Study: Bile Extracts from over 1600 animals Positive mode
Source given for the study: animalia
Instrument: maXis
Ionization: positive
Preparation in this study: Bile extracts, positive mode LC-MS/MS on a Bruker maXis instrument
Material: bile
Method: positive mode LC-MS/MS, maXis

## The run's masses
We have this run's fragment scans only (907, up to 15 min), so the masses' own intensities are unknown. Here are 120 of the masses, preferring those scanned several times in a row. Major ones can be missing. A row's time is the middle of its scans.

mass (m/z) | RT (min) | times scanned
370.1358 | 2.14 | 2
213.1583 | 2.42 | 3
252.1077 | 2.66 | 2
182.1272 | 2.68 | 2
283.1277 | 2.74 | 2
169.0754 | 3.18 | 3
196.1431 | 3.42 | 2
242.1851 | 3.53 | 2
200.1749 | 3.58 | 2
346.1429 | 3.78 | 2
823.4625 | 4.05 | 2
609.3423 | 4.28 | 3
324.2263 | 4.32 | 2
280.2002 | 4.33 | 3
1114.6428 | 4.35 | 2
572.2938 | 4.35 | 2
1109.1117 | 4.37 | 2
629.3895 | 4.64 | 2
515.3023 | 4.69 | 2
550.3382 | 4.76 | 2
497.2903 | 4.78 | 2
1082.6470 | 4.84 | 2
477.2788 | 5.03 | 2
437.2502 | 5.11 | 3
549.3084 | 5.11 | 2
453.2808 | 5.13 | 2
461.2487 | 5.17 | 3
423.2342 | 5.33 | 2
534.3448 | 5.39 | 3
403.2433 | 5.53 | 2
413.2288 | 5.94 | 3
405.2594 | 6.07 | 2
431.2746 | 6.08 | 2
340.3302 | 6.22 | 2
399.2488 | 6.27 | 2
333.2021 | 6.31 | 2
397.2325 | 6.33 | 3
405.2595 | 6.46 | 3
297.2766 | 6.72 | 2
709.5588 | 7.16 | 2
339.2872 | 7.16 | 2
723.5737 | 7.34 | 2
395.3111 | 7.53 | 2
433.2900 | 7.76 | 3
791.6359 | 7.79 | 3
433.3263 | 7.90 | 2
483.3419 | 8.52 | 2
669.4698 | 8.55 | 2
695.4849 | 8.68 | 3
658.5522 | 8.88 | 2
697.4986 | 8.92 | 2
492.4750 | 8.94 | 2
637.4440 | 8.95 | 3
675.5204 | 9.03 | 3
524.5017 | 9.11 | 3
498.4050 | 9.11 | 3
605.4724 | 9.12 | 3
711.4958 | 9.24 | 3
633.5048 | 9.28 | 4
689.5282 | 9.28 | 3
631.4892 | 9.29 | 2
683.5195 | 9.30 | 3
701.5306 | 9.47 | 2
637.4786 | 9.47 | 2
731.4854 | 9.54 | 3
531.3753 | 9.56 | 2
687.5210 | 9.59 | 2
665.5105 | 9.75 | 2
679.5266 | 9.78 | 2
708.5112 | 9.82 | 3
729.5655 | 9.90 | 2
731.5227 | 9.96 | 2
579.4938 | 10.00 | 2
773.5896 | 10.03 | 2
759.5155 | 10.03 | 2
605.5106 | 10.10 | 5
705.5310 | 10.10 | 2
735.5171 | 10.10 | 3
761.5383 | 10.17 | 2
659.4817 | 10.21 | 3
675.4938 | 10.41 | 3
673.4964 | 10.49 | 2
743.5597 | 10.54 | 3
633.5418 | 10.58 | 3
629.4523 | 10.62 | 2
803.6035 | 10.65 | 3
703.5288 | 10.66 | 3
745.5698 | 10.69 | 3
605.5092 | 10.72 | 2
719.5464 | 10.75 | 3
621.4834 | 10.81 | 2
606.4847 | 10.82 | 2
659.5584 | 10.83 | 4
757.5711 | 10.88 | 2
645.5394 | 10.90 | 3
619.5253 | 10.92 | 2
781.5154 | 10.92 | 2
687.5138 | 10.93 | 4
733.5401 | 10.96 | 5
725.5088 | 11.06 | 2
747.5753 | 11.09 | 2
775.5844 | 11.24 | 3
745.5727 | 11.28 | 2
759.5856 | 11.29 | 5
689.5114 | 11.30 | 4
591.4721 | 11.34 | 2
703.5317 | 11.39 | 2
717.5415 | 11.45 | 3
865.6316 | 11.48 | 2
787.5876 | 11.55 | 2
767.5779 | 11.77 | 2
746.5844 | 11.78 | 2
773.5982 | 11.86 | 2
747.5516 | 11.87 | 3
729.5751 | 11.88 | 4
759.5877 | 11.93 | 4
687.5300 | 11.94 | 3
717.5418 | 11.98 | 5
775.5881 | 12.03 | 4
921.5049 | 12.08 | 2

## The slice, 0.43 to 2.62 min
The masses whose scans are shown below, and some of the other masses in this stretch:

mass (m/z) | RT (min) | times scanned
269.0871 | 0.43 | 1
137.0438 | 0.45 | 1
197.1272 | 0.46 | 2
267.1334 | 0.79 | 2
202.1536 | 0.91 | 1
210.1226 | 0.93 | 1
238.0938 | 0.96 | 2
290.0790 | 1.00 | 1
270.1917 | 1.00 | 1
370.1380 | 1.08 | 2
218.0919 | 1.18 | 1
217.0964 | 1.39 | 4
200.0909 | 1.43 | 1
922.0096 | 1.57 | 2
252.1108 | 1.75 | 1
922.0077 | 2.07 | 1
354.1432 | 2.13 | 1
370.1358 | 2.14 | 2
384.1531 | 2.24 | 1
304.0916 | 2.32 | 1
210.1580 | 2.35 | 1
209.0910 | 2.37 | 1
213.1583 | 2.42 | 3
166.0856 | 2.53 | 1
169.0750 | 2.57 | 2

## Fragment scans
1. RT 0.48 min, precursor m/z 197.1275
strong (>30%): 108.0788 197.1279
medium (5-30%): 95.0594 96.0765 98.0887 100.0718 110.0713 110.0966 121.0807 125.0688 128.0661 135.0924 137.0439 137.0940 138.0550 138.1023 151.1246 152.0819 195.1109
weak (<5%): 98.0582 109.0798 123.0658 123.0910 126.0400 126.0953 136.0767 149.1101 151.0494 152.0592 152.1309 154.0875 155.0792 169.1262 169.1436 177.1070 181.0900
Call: Tentative composition C10H17N2O2+. This ion alone may not settle the call.

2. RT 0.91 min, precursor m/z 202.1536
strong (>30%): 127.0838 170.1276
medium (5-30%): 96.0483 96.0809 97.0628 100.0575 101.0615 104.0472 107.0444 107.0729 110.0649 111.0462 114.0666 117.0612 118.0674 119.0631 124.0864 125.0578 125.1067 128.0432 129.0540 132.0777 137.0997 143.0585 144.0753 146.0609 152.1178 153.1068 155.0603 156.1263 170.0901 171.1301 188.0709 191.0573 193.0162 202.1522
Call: Neutral losses: CH4O to 170.1276. Fragments with one fitting formula: 144.0753 C5H10N3O2+, 96.0809 C6H10N+.

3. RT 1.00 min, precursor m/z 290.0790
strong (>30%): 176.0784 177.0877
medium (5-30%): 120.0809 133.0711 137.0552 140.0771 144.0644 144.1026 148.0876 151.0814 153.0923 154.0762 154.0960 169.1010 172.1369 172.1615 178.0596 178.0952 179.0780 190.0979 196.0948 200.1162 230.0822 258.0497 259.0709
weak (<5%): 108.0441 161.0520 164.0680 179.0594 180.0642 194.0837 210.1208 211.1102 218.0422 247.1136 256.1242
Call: Fragments with one fitting formula: 153.0923 C9H13O2+, 120.0809 C8H10N+.

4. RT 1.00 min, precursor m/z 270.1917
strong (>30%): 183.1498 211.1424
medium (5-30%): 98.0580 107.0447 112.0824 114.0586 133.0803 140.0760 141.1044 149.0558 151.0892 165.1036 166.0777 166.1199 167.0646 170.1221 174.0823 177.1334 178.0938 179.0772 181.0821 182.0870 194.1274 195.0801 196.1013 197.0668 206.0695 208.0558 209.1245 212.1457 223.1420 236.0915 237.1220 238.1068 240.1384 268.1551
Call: Ion C12H24N5O2+, likely [M+H]+ of C12H23N5O2; structure open. Class: Carboxylic acids and derivatives. This scan alone may not settle the call.
Assigned peaks:
  m/z 194.1274 C10H16N3O+
  m/z 183.1498 C10H19N2O+
  m/z 177.1334 C6H17N4O2+
  m/z 165.1036 C9H13N2O+
Possible structures for C12H23N5O2 [M+H]+ (probability):
  cyclo(L-Leu-Arg), CC(C)CC1NC(=O)C(CCCNC(=N)N)NC1=O: 0.33
  CCC(C)C1NC(=O)C(CCCNC(=N)N)NC1=O (in silico): 0.07
  something else: 0.60

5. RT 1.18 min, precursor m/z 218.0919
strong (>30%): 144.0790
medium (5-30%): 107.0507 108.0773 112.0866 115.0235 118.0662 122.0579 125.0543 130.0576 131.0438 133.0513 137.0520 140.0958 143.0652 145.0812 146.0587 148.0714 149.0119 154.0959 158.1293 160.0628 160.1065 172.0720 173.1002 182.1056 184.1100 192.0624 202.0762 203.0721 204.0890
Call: Ion C11H12N3O2+, likely [M+H]+ of C11H11N3O2; structure open. This scan alone may not settle the call.
Assigned peaks:
  m/z 146.0587 C9H8NO+
  m/z 144.0790 C10H10N+
  m/z 118.0662 C8H8N+

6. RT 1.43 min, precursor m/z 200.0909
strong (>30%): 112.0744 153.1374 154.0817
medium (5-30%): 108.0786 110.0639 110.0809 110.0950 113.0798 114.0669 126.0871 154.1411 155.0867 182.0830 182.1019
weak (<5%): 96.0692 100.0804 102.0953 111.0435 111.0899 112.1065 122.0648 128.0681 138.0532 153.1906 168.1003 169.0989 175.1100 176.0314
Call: Tentative composition C9H14NO4+.

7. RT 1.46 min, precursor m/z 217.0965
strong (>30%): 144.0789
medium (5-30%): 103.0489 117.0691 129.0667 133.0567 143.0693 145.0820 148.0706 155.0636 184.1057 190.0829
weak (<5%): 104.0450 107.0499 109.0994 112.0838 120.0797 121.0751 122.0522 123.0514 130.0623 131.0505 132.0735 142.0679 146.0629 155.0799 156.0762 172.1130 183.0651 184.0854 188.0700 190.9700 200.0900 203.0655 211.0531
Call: Ion C12H13N2O2+, likely [M+H]+ of C12H12N2O2; structure open. Some main peaks are unassigned, so the spectrum may be mixed.

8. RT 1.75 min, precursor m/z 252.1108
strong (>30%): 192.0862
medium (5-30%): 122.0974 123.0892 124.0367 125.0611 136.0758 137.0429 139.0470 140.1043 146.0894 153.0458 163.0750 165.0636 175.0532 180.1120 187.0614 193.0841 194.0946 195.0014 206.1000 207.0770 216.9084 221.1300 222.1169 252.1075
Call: Fragments with one fitting formula: 122.0974 C8H12N+.

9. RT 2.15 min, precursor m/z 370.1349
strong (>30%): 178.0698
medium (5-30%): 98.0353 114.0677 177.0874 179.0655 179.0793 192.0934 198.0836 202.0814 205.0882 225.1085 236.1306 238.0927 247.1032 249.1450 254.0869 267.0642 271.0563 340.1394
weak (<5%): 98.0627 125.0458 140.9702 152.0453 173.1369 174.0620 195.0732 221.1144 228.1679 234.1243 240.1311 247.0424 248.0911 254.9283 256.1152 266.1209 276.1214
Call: Ion C14H20N5O7+, likely [M+H]+ of C14H19N5O7; structure open. Class: Purine nucleosides. This scan alone may not settle the call.
Assigned peaks:
  m/z 271.0563 C10H11N2O7+
  m/z 254.0869 C9H12N5O4+
  m/z 247.1032 C8H15N4O5+
  m/z 238.0927 C9H12N5O3+
  m/z 234.1243 C12H16N3O2+
  m/z 221.1144 C8H17N2O5+
  m/z 202.0814 C7H12N3O4+
  m/z 195.0732 C4H11N4O5+
  m/z 179.0655 C5H11N2O5+
  m/z 178.0698 C6H12NO5+
  m/z 177.0874 C6H13N2O4+
  m/z 152.0453 C6H6N3O2+
  m/z 98.0353 C3H4N3O+
Possible structures for C14H19N5O7 [M+H]+ (probability):
  N2-(1-Methoxycarbonylethyl)guanosine, COC(=O)C(C)Nc1nc2c(ncn2C2OC(CO)C(O)C2O)c(=O)[nH]1: 0.13
  something else: 0.87

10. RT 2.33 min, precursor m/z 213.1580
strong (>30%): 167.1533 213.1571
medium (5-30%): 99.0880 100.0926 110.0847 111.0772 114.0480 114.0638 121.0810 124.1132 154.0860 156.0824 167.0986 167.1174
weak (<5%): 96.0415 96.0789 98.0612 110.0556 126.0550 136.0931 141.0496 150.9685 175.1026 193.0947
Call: Neutral losses: CH2O2 to 167.1533. Tentative formulas, best first: C11H21N2O2+ 0.40.

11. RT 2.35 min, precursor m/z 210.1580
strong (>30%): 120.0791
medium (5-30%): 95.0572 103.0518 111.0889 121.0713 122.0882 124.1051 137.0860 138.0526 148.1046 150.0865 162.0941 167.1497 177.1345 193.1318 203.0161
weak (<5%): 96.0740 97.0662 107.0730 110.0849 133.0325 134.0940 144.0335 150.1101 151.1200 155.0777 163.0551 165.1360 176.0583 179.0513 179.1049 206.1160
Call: Tentative formulas, best first: C11H20N3O+ 0.10.

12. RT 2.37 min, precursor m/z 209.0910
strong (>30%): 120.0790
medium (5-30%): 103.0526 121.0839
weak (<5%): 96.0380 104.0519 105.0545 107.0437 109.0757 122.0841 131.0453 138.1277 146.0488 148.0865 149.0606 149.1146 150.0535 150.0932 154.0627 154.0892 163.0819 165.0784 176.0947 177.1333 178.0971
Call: Ion C10H13N2O3+, likely [M+H]+ of C10H12N2O3; structure open.

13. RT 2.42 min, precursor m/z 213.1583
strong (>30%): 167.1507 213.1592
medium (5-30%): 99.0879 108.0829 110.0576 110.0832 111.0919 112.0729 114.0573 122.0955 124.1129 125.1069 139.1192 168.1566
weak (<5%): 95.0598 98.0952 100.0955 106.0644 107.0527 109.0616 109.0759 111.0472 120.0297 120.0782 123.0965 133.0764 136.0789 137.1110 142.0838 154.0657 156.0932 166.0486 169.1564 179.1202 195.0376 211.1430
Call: Neutral losses: C3H9NO2 to 122.0955. Fragments with one fitting formula: 111.0919 C6H11N2+.

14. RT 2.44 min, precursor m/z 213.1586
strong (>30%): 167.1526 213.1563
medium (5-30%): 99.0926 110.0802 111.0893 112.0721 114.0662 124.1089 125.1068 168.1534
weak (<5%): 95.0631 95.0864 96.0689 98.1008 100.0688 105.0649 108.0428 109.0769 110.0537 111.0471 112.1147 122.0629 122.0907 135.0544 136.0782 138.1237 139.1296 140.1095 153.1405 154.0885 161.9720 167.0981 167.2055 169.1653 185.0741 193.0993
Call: Neutral losses: CH2O2 to 167.1526. Fragments with one fitting formula: 99.0926 C5H11N2+. Tentative formulas, best first: C11H21N2O2+ 0.48.

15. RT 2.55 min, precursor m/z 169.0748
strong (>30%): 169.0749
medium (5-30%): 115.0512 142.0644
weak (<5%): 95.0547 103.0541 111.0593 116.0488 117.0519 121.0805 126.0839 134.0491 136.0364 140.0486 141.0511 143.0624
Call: Composition C11H9N2+; not identified further. This scan alone may not settle the call.

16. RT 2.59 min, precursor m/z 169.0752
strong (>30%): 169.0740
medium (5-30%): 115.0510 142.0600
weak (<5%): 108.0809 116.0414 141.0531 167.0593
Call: Composition C11H9N2+; not identified further. This scan alone may not settle the call.

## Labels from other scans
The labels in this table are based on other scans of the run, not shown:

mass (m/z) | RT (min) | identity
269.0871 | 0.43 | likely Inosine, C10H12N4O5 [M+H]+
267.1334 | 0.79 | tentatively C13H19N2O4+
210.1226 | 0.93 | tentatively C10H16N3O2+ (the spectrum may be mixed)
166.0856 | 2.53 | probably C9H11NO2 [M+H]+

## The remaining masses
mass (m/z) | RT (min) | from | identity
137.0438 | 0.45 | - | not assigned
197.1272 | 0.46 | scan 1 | tentatively C10H17N2O2+
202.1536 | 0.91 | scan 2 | not assigned
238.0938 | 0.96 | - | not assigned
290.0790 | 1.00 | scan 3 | not assigned
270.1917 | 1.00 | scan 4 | probably C12H23N5O2 [M+H]+
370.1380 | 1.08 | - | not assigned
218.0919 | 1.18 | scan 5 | probably C11H11N3O2 [M+H]+
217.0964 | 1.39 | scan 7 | probably C12H12N2O2 [M+H]+ (the spectrum may be mixed)
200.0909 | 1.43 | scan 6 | tentatively C9H14NO4+
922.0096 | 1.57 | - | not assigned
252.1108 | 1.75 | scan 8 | not assigned
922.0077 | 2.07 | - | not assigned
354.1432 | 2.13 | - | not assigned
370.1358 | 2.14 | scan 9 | probably C14H19N5O7 [M+H]+
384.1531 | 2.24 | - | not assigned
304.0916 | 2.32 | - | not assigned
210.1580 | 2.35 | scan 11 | not assigned
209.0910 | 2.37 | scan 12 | probably C10H12N2O3 [M+H]+
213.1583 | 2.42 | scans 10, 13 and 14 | not assigned
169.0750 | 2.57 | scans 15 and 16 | probably C11H9N2+